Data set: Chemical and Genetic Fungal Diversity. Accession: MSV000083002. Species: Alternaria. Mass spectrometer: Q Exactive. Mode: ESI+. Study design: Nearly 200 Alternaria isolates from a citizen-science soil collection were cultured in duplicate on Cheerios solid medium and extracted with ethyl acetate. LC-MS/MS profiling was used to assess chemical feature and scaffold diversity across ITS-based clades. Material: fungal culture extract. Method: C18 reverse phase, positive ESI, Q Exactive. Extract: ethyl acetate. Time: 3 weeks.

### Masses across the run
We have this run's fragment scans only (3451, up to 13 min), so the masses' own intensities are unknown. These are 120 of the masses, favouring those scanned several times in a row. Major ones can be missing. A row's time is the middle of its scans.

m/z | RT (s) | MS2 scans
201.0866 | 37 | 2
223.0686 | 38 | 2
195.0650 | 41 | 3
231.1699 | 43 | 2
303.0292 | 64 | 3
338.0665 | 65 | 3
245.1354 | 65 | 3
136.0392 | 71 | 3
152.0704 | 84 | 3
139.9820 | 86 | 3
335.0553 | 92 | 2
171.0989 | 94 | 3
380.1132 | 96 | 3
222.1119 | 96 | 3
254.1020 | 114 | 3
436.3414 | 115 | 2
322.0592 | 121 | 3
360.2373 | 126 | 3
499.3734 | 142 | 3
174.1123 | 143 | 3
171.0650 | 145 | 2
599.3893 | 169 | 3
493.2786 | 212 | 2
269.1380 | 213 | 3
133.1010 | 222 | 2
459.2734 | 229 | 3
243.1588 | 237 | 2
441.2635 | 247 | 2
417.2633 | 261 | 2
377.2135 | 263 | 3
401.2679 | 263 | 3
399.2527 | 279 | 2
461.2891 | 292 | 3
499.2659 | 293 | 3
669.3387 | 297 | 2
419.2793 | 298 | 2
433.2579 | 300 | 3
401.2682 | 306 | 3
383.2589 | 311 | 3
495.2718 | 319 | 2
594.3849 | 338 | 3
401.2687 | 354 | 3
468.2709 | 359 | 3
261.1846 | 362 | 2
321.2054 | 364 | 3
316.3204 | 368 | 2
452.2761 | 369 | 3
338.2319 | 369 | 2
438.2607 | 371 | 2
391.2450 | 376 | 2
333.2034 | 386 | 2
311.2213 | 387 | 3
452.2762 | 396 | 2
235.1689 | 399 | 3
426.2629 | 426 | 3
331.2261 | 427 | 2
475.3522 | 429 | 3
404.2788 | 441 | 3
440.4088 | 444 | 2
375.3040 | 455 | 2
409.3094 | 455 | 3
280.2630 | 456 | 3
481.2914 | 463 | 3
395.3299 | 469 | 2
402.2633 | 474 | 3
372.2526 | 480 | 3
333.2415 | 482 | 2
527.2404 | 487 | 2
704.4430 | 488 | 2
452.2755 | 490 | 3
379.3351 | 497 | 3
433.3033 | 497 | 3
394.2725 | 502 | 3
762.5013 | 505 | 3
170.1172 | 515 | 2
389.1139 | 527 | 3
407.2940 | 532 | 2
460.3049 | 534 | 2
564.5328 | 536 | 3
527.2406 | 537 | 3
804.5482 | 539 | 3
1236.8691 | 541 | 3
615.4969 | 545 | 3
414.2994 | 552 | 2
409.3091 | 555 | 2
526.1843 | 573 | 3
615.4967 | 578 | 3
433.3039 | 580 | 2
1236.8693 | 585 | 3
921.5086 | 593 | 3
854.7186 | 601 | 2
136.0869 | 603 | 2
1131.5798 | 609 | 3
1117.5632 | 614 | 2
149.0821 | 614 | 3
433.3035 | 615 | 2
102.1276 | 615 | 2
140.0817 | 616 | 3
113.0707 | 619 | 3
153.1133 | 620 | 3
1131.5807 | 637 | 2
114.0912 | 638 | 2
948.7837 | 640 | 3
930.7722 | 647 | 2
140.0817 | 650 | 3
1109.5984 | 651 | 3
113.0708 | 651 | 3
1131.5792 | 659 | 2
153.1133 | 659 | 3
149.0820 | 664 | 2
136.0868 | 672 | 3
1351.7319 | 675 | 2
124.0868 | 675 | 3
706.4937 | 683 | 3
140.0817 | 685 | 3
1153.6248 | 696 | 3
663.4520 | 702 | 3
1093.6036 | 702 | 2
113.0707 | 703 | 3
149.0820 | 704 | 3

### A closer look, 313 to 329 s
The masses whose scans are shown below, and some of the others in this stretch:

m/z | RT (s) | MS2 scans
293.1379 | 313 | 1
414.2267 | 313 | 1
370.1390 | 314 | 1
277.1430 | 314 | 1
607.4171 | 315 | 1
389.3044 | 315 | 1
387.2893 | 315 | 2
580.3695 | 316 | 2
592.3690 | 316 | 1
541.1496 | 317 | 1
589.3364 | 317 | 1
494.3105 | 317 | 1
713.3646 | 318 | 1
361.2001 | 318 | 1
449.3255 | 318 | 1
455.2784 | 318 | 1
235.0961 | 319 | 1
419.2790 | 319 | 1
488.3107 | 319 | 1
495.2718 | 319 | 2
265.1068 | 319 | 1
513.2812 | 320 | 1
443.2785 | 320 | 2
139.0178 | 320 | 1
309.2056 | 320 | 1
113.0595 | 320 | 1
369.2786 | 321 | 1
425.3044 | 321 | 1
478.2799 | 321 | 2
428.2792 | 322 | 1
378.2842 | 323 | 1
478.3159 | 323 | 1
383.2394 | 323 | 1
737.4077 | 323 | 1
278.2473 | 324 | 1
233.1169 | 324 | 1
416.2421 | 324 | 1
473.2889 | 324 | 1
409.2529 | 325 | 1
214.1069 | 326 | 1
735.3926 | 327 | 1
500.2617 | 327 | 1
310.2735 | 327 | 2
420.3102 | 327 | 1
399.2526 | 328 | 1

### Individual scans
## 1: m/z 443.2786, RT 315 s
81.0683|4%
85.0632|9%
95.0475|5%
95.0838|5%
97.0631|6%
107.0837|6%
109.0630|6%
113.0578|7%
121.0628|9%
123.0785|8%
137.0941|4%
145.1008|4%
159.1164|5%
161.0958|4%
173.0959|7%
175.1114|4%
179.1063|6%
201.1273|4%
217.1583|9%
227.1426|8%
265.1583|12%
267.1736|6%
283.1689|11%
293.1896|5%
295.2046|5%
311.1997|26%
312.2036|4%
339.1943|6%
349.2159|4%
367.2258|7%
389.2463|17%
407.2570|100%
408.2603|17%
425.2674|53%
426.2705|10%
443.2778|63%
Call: Likely formula C27H38O5 ([M+H]+, ion C27H39O5+).
Candidates for C27H38O5 [M+H]+, with the chance of each:
  0.14 CC1CCC2(OC1)OC1CC3C4CC=C5CC(=O)CCC5(C)C4CC(=O)C3(C)C1(O)C2C
  0.86 none of these
Assigned peaks:
  145.1008 C11H13+
  159.1164 C12H15+
  161.0958 C11H13O+
  173.0959 C12H13O+
  179.1063 C11H15O2+
  201.1273 C14H17O+
  217.1583 C15H21O+
  227.1426 C16H19O+
  265.1583 C19H21O+ (C8H18O4 lost)
  267.1736 C19H23O+ (C8H16O4 lost)
  283.1689 C19H23O2+ (C8H16O3 lost)
  293.1896 C21H25O+ (C6H14O4 lost)
  295.2046 C21H27O+ (C6H12O4 lost)
  311.1997 C21H27O2+ (C6H12O3 lost)
  339.1943 C22H27O3+ (C5H12O2 lost)
  349.2159 C24H29O2+
  367.2258 C24H31O3+ (C3H8O2 lost)
  389.2463 C27H33O2+ (3 H2O lost)
  407.2570 C27H35O3+ (2 H2O lost)
  425.2674 C27H37O4+ (H2O lost)
  443.2778 precursor

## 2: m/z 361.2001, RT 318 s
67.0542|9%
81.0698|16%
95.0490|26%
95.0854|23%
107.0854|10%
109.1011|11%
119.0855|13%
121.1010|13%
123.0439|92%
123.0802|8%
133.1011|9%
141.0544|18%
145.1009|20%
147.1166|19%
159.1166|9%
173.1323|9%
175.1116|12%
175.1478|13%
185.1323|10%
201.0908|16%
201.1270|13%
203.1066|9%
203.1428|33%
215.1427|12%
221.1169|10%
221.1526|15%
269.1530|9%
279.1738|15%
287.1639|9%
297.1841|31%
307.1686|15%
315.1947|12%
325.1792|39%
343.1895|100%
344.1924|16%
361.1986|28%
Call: Ion formula C21H29O5+; adduct and structure open. Class: Prenol lipids.
Assigned peaks:
  67.0542 C5H7+
  81.0698 C6H9+
  95.0490 C6H7O+
  95.0854 C7H11+
  107.0854 C8H11+
  109.1011 C8H13+
  119.0855 C9H11+
  123.0439 C7H7O2+
  123.0802 C8H11O+
  133.1011 C10H13+
  141.0544 C7H9O3+
  145.1009 C11H13+
  147.1166 C11H15+
  159.1166 C12H15+
  173.1323 C13H17+ (C8H12O5 lost)
  175.1116 C12H15O+ (C9H14O4 lost)
  175.1478 C13H19+ (C8H10O5 lost)
  185.1323 C14H17+ (C7H12O5 lost)
  201.0908 C13H13O2+ (C8H16O3 lost)
  201.1270 C14H17O+ (C7H12O4 lost)
  203.1066 C13H15O2+ (C8H14O3 lost)
  203.1428 C14H19O+ (C7H10O4 lost)
  215.1427 C15H19O+ (C6H10O4 lost)
  221.1169 C13H17O3+ (C8H12O2 lost)
  221.1526 C14H21O2+ (C7H8O3 lost)
  269.1530 C18H21O2+ (C3H8O3 lost)
  279.1738 C20H23O+
  287.1639 C18H23O3+ (C3H6O2 lost)
  297.1841 C20H25O2+ (CH2O2 + H2O lost)
  307.1686 C21H23O2+ (3 H2O lost)
  315.1947 C20H27O3+ (CH2O2 lost)
  325.1792 C21H25O3+ (2 H2O lost)
  343.1895 C21H27O4+ (H2O lost)
  361.1986 precursor

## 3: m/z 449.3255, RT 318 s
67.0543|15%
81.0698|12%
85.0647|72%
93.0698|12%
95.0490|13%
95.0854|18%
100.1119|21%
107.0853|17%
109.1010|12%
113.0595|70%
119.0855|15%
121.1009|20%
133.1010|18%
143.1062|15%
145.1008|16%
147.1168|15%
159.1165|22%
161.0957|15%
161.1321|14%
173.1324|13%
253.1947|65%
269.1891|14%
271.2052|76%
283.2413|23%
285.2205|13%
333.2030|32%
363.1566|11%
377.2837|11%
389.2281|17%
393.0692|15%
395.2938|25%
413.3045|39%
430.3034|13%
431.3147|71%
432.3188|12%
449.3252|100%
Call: Ion formula probably C27H45O5+.
Assigned peaks:
  67.0543 C5H7+
  81.0698 C6H9+
  85.0647 C5H9O+
  93.0698 C7H9+
  95.0490 C6H7O+
  95.0854 C7H11+
  107.0853 C8H11+
  109.1010 C8H13+
  113.0595 C6H9O2+
  119.0855 C9H11+
  133.1010 C10H13+
  143.1062 C8H15O2+
  145.1008 C11H13+
  147.1168 C11H15+
  159.1165 C12H15+
  161.0957 C11H13O+
  161.1321 C12H17+
  173.1324 C13H17+
  271.2052 C19H27O+ (C8H18O4 lost)
  283.2413 C21H31+ (C6H14O5 lost)
  285.2205 C20H29O+ (C7H16O4 lost)
  377.2837 C27H37O+
  395.2938 C27H39O2+ (3 H2O lost)
  413.3045 C27H41O3+ (2 H2O lost)
  431.3147 C27H43O4+ (H2O lost)
  449.3252 precursor

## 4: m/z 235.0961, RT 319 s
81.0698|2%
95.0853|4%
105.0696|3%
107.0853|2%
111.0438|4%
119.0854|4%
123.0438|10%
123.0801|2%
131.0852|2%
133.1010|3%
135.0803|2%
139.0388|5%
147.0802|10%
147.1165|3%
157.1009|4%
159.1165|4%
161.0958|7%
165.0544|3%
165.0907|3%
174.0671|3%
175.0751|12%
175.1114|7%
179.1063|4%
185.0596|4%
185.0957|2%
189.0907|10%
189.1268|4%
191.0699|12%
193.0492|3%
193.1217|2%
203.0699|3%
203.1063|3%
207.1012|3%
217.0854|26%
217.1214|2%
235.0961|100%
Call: Ion formula C13H15O4+; adduct and structure open.
Assigned peaks:
  81.0698 C6H9+ (C7H6O4 lost)
  95.0853 C7H11+ (C6H4O4 lost)
  105.0696 C8H9+ (C5H6O4 lost)
  107.0853 C8H11+ (C5H4O4 lost)
  111.0438 C6H7O2+ (C7H8O2 lost)
  119.0854 C9H11+ (C4H4O4 lost)
  123.0438 C7H7O2+ (C6H8O2 lost)
  123.0801 C8H11O+ (C5H4O3 lost)
  131.0852 C10H11+ (C3H4O4 lost)
  133.1010 C10H13+ (C3H2O4 lost)
  135.0803 C9H11O+ (C4H4O3 lost)
  139.0388 C7H7O3+ (C6H8O lost)
  147.0802 C10H11O+ (C3H4O3 lost)
  147.1165 C11H15+ (C2O4 lost)
  157.1009 C12H13+ (CH2O4 lost)
  161.0958 C11H13O+ (C2H2O3 lost)
  165.0544 C9H9O3+ (C4H6O lost)
  165.0907 C10H13O2+ (C3H2O2 lost)
  174.0671 C11H10O2+•
  175.0751 C11H11O2+ (C2H4O2 lost)
  179.1063 C11H15O2+ (C2O2 lost)
  185.0596 C12H9O2+
  189.0907 C12H13O2+ (CH2O2 lost)
  191.0699 C11H11O3+ (C2H4O lost)
  193.0492 C10H9O4+ (C3H6 lost)
  203.0699 C12H11O3+ (CH4O lost)
  207.1012 C12H15O3+ (CO lost)
  217.0854 C13H13O3+ (H2O lost)
  235.0961 precursor

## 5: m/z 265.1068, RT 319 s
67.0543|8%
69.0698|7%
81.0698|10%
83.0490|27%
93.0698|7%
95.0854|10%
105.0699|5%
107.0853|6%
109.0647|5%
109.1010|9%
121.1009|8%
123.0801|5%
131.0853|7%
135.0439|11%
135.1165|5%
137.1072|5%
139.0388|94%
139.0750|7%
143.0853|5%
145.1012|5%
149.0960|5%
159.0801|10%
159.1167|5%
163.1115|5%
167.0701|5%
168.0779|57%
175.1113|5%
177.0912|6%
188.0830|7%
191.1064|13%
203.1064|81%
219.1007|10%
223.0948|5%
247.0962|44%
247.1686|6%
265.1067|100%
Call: Ion formula C14H17O5+; adduct and structure open.
Assigned peaks:
  67.0543 C5H7+ (C9H10O5 lost)
  69.0698 C5H9+ (C9H8O5 lost)
  81.0698 C6H9+ (C8H8O5 lost)
  83.0490 C5H7O+ (C9H10O4 lost)
  93.0698 C7H9+ (C7H8O5 lost)
  95.0854 C7H11+ (C7H6O5 lost)
  105.0699 C8H9+ (C6H8O5 lost)
  107.0853 C8H11+ (C6H6O5 lost)
  109.0647 C7H9O+ (C7H8O4 lost)
  109.1010 C8H13+ (C6H4O5 lost)
  123.0801 C8H11O+ (C6H6O4 lost)
  131.0853 C10H11+ (C4H6O5 lost)
  135.0439 C8H7O2+ (C6H10O3 lost)
  135.1165 C10H15+ (C4H2O5 lost)
  139.0388 C7H7O3+ (C7H10O2 lost)
  139.0750 C8H11O2+ (C6H6O3 lost)
  143.0853 C11H11+ (C3H6O5 lost)
  145.1012 C11H13+ (C3H4O5 lost)
  149.0960 C10H13O+ (C4H4O4 lost)
  159.0801 C11H11O+ (C3H6O4 lost)
  159.1167 C12H15+ (C2H2O5 lost)
  163.1115 C11H15O+ (C3H2O4 lost)
  167.0701 C9H11O3+ (C5H6O2 lost)
  168.0779 C9H12O3+•
  175.1113 C12H15O+ (C2H2O4 lost)
  177.0912 C11H13O2+ (C3H4O3 lost)
  191.1064 C12H15O2+ (C2H2O3 lost)
  203.1064 C13H15O2+ (CH2O3 lost)
  219.1007 C13H15O3+ (CH2O2 lost)
  247.0962 C14H15O4+ (H2O lost)
  265.1067 precursor

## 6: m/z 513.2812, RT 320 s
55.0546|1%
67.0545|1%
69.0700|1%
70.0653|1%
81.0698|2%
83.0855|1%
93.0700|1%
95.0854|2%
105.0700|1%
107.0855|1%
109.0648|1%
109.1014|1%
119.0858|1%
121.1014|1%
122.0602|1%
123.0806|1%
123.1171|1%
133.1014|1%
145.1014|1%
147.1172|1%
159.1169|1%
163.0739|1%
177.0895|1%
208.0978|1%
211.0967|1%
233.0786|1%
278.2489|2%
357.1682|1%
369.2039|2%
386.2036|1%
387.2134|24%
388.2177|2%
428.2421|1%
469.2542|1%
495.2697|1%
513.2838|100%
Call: Likely formula C28H42O7 ([M+Na]+, ion C28H42NaO7+).
Assigned peaks:
  69.0700 C5H9+
  81.0698 C6H9+
  83.0855 C6H11+
  93.0700 C7H9+
  95.0854 C7H11+
  105.0700 C8H9+
  107.0855 C8H11+
  109.0648 C7H9O+
  109.1014 C8H13+
  123.1171 C9H15+
  133.1014 C10H13+
  159.1169 C12H15+
  211.0967 C11H15O4+
  369.2039 C21H30NaO4+ (C7H12O3 lost)
  387.2134 C21H32NaO5+ (C7H10O2 lost)
  469.2542 C26H38NaO6+ (C2H4O lost)
  495.2697 C28H40NaO6+ (H2O lost)
  513.2838 precursor

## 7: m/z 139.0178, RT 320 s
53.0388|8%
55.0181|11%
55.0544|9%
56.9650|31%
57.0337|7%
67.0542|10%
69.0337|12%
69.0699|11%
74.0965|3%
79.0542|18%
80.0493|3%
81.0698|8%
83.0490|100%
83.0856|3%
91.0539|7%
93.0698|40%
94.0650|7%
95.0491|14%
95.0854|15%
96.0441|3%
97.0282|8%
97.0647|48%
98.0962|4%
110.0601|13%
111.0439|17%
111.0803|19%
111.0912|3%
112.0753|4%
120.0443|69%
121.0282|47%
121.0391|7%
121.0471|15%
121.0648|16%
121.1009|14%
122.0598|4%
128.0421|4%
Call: Probably not a sample metabolite as such: calcium adduct ion, CaC4H7N2O+. This scan alone may not settle the call.

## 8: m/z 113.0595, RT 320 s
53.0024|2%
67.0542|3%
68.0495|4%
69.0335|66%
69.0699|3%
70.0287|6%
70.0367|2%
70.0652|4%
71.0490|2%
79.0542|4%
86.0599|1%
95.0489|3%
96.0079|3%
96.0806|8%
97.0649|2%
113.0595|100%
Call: Tentatively (Hydroxyethyl)methacrylate, C=C(C)C(=O)OCCO (C6H10O3, [M+H-H2O]+).
Candidates for C6H10O3 [M+H-H2O]+, with the chance of each:
  0.67 (Hydroxyethyl)methacrylate, C=C(C)C(=O)OCCO
  0.33 none of these
Assigned peaks:
  67.0542 C5H7+ (CH2O2 lost)
  69.0335 C4H5O+ (C2H4O lost)
  69.0699 C5H9+ (CO2 lost)
  95.0489 C6H7O+ (H2O lost)
  113.0595 precursor

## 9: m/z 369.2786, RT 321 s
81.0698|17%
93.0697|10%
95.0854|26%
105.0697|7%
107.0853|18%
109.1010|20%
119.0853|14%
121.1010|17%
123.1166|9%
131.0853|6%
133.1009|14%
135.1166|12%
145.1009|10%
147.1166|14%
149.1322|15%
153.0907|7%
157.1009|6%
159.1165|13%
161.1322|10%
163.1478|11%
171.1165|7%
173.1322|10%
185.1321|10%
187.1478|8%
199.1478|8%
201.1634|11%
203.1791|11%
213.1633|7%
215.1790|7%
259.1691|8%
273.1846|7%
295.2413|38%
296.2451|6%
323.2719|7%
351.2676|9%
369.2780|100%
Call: Ion formula C25H37O2+; adduct and structure open.
Assigned peaks:
  81.0698 C6H9+
  93.0697 C7H9+
  95.0854 C7H11+
  105.0697 C8H9+
  107.0853 C8H11+
  109.1010 C8H13+
  119.0853 C9H11+
  123.1166 C9H15+
  131.0853 C10H11+
  133.1009 C10H13+
  135.1166 C10H15+
  145.1009 C11H13+
  147.1166 C11H15+
  149.1322 C11H17+
  153.0907 C9H13O2+
  157.1009 C12H13+
  159.1165 C12H15+
  161.1322 C12H17+
  163.1478 C12H19+
  171.1165 C13H15+ (C12H22O2 lost)
  173.1322 C13H17+ (C12H20O2 lost)
  185.1321 C14H17+ (C11H20O2 lost)
  187.1478 C14H19+ (C11H18O2 lost)
  199.1478 C15H19+ (C10H18O2 lost)
  201.1634 C15H21+ (C10H16O2 lost)
  203.1791 C15H23+ (C10H14O2 lost)
  213.1633 C16H21+ (C9H16O2 lost)
  215.1790 C16H23+ (C9H14O2 lost)
  259.1691 C17H23O2+ (C8H14 lost)
  273.1846 C18H25O2+ (C7H12 lost)
  295.2413 C22H31+ (C3H6O2 lost)
  323.2719 C24H35+ (CH2O2 lost)
  351.2676 C25H35O+ (H2O lost)
  369.2780 precursor

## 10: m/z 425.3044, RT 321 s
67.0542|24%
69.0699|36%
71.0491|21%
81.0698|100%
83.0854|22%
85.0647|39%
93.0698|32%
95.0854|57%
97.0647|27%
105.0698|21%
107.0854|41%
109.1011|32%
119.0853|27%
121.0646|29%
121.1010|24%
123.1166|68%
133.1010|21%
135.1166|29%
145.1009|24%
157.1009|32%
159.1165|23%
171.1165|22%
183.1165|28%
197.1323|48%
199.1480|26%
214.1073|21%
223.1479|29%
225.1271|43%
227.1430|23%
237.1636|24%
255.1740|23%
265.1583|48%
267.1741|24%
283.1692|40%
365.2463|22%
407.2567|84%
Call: Ion formula C28H41O3+; adduct and structure open. Class: Steroids and steroid derivatives.
Assigned peaks:
  67.0542 C5H7+
  69.0699 C5H9+
  71.0491 C4H7O+
  81.0698 C6H9+
  83.0854 C6H11+
  85.0647 C5H9O+
  93.0698 C7H9+
  95.0854 C7H11+
  97.0647 C6H9O+
  105.0698 C8H9+
  107.0854 C8H11+
  109.1011 C8H13+
  119.0853 C9H11+
  121.0646 C8H9O+
  123.1166 C9H15+
  133.1010 C10H13+
  135.1166 C10H15+
  145.1009 C11H13+
  157.1009 C12H13+
  159.1165 C12H15+
  171.1165 C13H15+
  183.1165 C14H15+
  197.1323 C15H17+
  199.1480 C15H19+
  223.1479 C17H19+
  225.1271 C16H17O+
  227.1430 C16H19O+ (C12H22O2 lost)
  237.1636 C18H21+ (C10H20O3 lost)
  255.1740 C18H23O+ (C10H18O2 lost)
  265.1583 C19H21O+ (C9H20O2 lost)
  267.1741 C19H23O+ (C9H18O2 lost)
  283.1692 C19H23O2+ (C9H18O lost)
  365.2463 C25H33O2+ (C3H8O lost)

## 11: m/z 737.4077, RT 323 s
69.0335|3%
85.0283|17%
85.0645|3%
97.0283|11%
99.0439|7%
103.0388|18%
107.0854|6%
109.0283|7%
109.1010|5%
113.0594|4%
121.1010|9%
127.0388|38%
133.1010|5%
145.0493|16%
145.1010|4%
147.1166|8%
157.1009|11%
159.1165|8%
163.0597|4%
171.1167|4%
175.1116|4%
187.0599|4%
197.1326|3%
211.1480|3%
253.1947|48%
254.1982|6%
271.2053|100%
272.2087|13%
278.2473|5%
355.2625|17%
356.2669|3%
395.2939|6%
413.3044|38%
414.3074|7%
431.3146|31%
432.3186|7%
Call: Ion formula C39H61O13+; adduct and structure open. Class: Steroids and steroid derivatives.
Assigned peaks:
  85.0283 C4H5O2+
  97.0283 C5H5O2+
  99.0439 C5H7O2+
  103.0388 C4H7O3+
  107.0854 C8H11+
  109.0283 C6H5O2+
  109.1010 C8H13+
  127.0388 C6H7O3+
  133.1010 C10H13+
  145.0493 C6H9O4+
  145.1010 C11H13+
  147.1166 C11H15+
  157.1009 C12H13+
  159.1165 C12H15+
  163.0597 C6H11O5+
  171.1167 C13H15+
  175.1116 C12H15O+
  187.0599 C8H11O5+
  253.1947 C19H25+
  271.2053 C19H27O+
  355.2625 C24H35O2+
  395.2939 C27H39O2+
  413.3044 C27H41O3+
  431.3146 C27H43O4+

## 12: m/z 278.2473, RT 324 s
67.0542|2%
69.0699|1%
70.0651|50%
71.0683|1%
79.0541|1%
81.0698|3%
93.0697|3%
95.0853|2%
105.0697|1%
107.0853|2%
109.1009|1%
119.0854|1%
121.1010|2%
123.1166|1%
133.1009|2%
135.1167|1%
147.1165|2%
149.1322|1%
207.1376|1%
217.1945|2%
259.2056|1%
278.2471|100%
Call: Ion formula C18H32NO+; adduct and structure open.
Assigned peaks:
  67.0542 C5H7+
  70.0651 C4H8N+
  81.0698 C6H9+ (C12H23NO lost)
  93.0697 C7H9+ (C11H23NO lost)
  278.2471 precursor

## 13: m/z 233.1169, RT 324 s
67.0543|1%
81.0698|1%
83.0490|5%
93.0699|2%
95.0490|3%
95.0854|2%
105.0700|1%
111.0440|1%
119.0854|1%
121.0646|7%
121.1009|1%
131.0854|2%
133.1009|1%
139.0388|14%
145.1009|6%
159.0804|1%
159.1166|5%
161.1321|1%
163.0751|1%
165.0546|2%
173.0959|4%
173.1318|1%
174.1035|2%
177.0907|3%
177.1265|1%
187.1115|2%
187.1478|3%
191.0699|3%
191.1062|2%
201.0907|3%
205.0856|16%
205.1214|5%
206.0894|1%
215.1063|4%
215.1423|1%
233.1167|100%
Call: Ion formula C14H17O3+; adduct and structure open.
Assigned peaks:
  67.0543 C5H7+ (C9H10O3 lost)
  81.0698 C6H9+ (C8H8O3 lost)
  83.0490 C5H7O+ (C9H10O2 lost)
  93.0699 C7H9+ (C7H8O3 lost)
  95.0490 C6H7O+ (C8H10O2 lost)
  95.0854 C7H11+ (C7H6O3 lost)
  105.0700 C8H9+ (C6H8O3 lost)
  111.0440 C6H7O2+ (C8H10O lost)
  119.0854 C9H11+ (C5H6O3 lost)
  121.0646 C8H9O+ (C6H8O2 lost)
  131.0854 C10H11+ (C4H6O3 lost)
  133.1009 C10H13+ (C4H4O3 lost)
  139.0388 C7H7O3+ (C7H10 lost)
  145.1009 C11H13+ (C3H4O3 lost)
  159.0804 C11H11O+ (C3H6O2 lost)
  159.1166 C12H15+ (C2H2O3 lost)
  161.1321 C12H17+ (C2O3 lost)
  163.0751 C10H11O2+ (C4H6O lost)
  165.0546 C9H9O3+ (C5H8 lost)
  173.0959 C12H13O+ (C2H4O2 lost)
  174.1035 C12H14O+•
  177.0907 C11H13O2+ (C3H4O lost)
  177.1265 C12H17O+ (C2O2 lost)
  187.1115 C13H15O+ (CH2O2 lost)
  191.0699 C11H11O3+ (C3H6 lost)
  191.1062 C12H15O2+ (C2H2O lost)
  201.0907 C13H13O2+ (CH4O lost)
  205.0856 C12H13O3+ (C2H4 lost)
  205.1214 C13H17O2+ (CO lost)
  215.1063 C14H15O2+ (H2O lost)
  233.1167 precursor

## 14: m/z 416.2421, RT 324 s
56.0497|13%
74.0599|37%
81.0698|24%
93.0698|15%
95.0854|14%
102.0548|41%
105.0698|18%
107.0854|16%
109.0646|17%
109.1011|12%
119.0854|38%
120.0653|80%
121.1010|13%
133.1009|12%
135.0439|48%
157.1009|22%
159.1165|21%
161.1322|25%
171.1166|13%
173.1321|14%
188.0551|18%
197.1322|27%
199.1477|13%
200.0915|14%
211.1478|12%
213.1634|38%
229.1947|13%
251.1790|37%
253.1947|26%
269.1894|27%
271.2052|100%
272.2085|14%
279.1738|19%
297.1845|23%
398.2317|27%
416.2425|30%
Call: Ion formula C24H34NO5+; adduct and structure open.
Assigned peaks:
  56.0497 C3H6N+
  74.0599 C3H8NO+
  81.0698 C6H9+
  93.0698 C7H9+
  95.0854 C7H11+
  102.0548 C4H8NO2+
  105.0698 C8H9+
  107.0854 C8H11+
  109.0646 C7H9O+
  109.1011 C8H13+
  119.0854 C9H11+
  120.0653 C4H10NO3+
  133.1009 C10H13+
  135.0439 C8H7O2+
  157.1009 C12H13+
  159.1165 C12H15+
  161.1322 C12H17+
  171.1166 C13H15+
  173.1321 C13H17+
  188.0551 C7H10NO5+
  197.1322 C15H17+
  199.1477 C15H19+
  200.0915 C9H14NO4+
  211.1478 C16H19+
  213.1634 C16H21+
  229.1947 C17H25+ (C7H9NO5 lost)
  251.1790 C19H23+ (C5H11NO5 lost)
  253.1947 C19H25+ (C5H9NO5 lost)
  269.1894 C19H25O+ (C5H9NO4 lost)
  271.2052 C19H27O+ (C5H7NO4 lost)
  279.1738 C20H23O+ (C4H11NO4 lost)
  297.1845 C20H25O2+ (C4H9NO3 lost)
  398.2317 C24H32NO4+ (H2O lost)
  416.2425 precursor

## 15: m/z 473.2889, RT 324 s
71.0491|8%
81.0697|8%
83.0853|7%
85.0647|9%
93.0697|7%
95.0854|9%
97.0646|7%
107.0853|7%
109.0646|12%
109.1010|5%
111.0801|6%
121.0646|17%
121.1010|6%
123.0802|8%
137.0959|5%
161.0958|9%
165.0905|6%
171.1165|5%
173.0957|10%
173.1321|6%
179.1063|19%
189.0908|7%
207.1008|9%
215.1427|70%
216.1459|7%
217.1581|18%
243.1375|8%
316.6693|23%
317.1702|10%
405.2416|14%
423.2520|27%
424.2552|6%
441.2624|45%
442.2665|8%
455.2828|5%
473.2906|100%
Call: Ion formula C28H41O6+; adduct and structure open.
Assigned peaks:
  71.0491 C4H7O+
  81.0697 C6H9+
  83.0853 C6H11+
  85.0647 C5H9O+
  93.0697 C7H9+
  95.0854 C7H11+
  97.0646 C6H9O+
  107.0853 C8H11+
  109.0646 C7H9O+
  109.1010 C8H13+
  111.0801 C7H11O+
  121.0646 C8H9O+
  123.0802 C8H11O+
  137.0959 C9H13O+
  161.0958 C11H13O+
  165.0905 C10H13O2+
  171.1165 C13H15+
  173.0957 C12H13O+
  173.1321 C13H17+
  179.1063 C11H15O2+
  189.0908 C12H13O2+
  207.1008 C12H15O3+
  215.1427 C15H19O+
  217.1581 C15H21O+
  243.1375 C16H19O2+
  405.2416 C27H33O3+
  423.2520 C27H35O4+
  441.2624 C27H37O5+ (CH4O lost)
  473.2906 precursor

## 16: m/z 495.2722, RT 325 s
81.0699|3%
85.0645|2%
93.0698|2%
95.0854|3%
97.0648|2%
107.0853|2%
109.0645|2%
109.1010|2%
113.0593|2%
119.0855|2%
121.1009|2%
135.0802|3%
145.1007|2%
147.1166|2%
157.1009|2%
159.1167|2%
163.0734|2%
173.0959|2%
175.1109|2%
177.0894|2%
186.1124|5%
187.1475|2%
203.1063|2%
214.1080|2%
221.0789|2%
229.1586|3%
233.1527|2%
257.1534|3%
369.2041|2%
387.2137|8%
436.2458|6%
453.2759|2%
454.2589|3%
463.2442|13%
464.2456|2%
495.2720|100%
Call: Low-mass fragments fit 159.1167 C12H15+, 157.1009 C12H13+, 147.1166 C11H15+, 145.1007 C11H13+, 135.0802 C9H11O+, 119.0855 C9H11+, 113.0593 C6H9O2+, 109.1010 C8H13+, 109.0645 C7H9O+, 107.0853 C8H11+, 97.0648 C6H9O+, 95.0854 C7H11+, 93.0698 C7H9+, 85.0645 C5H9O+, 81.0699 C6H9+. Formula: undetermined. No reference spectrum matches.

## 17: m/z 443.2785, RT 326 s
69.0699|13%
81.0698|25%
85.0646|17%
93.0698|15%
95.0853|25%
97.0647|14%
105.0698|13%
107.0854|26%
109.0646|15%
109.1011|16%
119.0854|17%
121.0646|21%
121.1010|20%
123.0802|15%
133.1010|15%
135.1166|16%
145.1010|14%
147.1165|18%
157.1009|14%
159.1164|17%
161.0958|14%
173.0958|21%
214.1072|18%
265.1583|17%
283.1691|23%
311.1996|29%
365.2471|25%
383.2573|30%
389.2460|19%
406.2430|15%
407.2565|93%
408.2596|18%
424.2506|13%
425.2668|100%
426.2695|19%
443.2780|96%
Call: Ion formula C27H39O5+; adduct and structure open.
Assigned peaks:
  69.0699 C5H9+
  81.0698 C6H9+
  85.0646 C5H9O+
  93.0698 C7H9+
  95.0853 C7H11+
  97.0647 C6H9O+
  105.0698 C8H9+
  107.0854 C8H11+
  109.0646 C7H9O+
  109.1011 C8H13+
  119.0854 C9H11+
  121.0646 C8H9O+
  123.0802 C8H11O+
  133.1010 C10H13+
  135.1166 C10H15+
  145.1010 C11H13+
  147.1165 C11H15+
  157.1009 C12H13+
  159.1164 C12H15+
  161.0958 C11H13O+
  173.0958 C12H13O+
  265.1583 C19H21O+ (C8H18O4 lost)
  283.1691 C19H23O2+ (C8H16O3 lost)
  311.1996 C21H27O2+ (C6H12O3 lost)
  365.2471 C25H33O2+ (C2H6O3 lost)
  383.2573 C25H35O3+ (C2H4O2 lost)
  389.2460 C27H33O2+ (3 H2O lost)
  407.2565 C27H35O3+ (2 H2O lost)
  425.2668 C27H37O4+ (H2O lost)
  443.2780 precursor

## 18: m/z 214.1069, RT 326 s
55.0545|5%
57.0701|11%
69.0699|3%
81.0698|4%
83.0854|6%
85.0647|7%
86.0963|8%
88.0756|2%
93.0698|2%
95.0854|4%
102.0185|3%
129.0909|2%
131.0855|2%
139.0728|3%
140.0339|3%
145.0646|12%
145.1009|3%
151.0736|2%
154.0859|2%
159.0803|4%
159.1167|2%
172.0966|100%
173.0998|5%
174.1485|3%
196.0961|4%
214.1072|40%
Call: Ion formula C10H16NO4+; adduct and structure open.
Assigned peaks:
  55.0545 C4H7+ (C6H9NO4 lost)
  57.0701 C4H9+ (C6H7NO4 lost)
  81.0698 C6H9+ (C4H7NO4 lost)
  83.0854 C6H11+ (C4H5NO4 lost)
  85.0647 C5H9O+ (C5H7NO3 lost)
  86.0963 C5H12N+ (C5H4O4 lost)
  95.0854 C7H11+ (C3H5NO4 lost)
  172.0966 C8H14NO3+ (C2H2O lost)
  214.1072 precursor

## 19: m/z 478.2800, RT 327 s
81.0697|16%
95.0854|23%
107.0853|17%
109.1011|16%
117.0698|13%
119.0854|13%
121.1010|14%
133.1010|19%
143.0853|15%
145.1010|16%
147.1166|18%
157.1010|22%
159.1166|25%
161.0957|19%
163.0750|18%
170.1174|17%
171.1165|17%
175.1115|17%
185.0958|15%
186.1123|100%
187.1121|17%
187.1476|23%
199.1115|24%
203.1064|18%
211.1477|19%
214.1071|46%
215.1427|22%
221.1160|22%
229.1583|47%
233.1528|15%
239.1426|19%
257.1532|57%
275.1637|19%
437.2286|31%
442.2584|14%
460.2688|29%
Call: Ion formula C26H40NO7+; adduct and structure open.
Assigned peaks:
  81.0697 C6H9+
  95.0854 C7H11+
  107.0853 C8H11+
  109.1011 C8H13+
  117.0698 C9H9+
  119.0854 C9H11+
  133.1010 C10H13+
  143.0853 C11H11+
  145.1010 C11H13+
  147.1166 C11H15+
  157.1010 C12H13+
  159.1166 C12H15+
  161.0957 C11H13O+
  163.0750 C10H11O2+
  170.1174 C9H16NO2+
  171.1165 C13H15+
  175.1115 C12H15O+
  185.0958 C13H13O+
  186.1123 C9H16NO3+
  187.1121 C13H15O+
  187.1476 C14H19+
  199.1115 C14H15O+
  203.1064 C13H15O2+
  211.1477 C16H19+
  214.1071 C10H16NO4+
  215.1427 C15H19O+
  221.1160 C13H17O3+
  229.1583 C16H21O+
  233.1528 C15H21O2+
  239.1426 C17H19O+
  257.1532 C17H21O2+
  275.1637 C17H23O3+
  442.2584 C26H36NO5+ (2 H2O lost)
  460.2688 C26H38NO6+ (H2O lost)

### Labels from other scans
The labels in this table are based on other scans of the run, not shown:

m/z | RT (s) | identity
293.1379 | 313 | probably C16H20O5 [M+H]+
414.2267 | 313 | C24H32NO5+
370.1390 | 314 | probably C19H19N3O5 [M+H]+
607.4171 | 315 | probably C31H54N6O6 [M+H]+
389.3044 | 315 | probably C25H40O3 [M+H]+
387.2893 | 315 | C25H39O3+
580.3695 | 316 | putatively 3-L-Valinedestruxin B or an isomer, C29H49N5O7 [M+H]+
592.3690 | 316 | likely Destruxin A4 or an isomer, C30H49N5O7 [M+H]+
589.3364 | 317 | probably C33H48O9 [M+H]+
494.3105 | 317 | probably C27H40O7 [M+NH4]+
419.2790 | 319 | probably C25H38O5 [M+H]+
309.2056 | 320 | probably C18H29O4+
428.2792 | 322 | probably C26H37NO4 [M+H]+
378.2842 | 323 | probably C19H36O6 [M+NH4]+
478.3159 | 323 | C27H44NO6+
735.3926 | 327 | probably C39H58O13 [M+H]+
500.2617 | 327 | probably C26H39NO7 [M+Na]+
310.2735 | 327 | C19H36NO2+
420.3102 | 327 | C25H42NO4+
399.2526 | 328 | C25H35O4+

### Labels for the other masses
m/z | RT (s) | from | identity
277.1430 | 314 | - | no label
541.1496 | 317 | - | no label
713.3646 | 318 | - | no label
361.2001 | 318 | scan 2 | C21H29O5+
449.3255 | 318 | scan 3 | tentatively C27H45O5+
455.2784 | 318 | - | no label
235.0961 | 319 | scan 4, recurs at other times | C13H15O4+ (perhaps background, or a peak's tail)
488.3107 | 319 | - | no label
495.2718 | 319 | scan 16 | no label
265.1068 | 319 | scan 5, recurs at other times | C14H17O5+ (perhaps background, or a peak's tail)
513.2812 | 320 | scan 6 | probably C28H42O7 [M+Na]+
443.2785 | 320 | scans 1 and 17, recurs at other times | probably C27H38O5 [M+H]+ (perhaps background, or a peak's tail)
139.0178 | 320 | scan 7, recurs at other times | probably a calcium adduct ion (perhaps background, or a peak's tail)
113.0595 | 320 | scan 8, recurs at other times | tentatively (Hydroxyethyl)methacrylate, C6H10O3 [M+H-H2O]+, usually a lab contaminant (perhaps background, or a peak's tail)
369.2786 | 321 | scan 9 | C25H37O2+
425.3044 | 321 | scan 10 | C28H41O3+
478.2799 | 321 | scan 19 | C26H40NO7+
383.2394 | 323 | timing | probably [M+Na]+ of the molecule that gives 378.2842 (C19H36O6)
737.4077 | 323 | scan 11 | C39H61O13+
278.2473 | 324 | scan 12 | C18H32NO+
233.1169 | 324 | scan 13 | C14H17O3+
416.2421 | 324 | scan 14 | C24H34NO5+
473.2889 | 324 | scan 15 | C28H41O6+
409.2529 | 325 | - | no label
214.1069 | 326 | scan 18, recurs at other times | C10H16NO4+ (perhaps background, or a peak's tail)

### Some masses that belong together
- At 323 s, 2 masses probably come from one molecule, C19H36O6: 378.2842 [M+NH4]+ and 383.2394 [M+Na]+.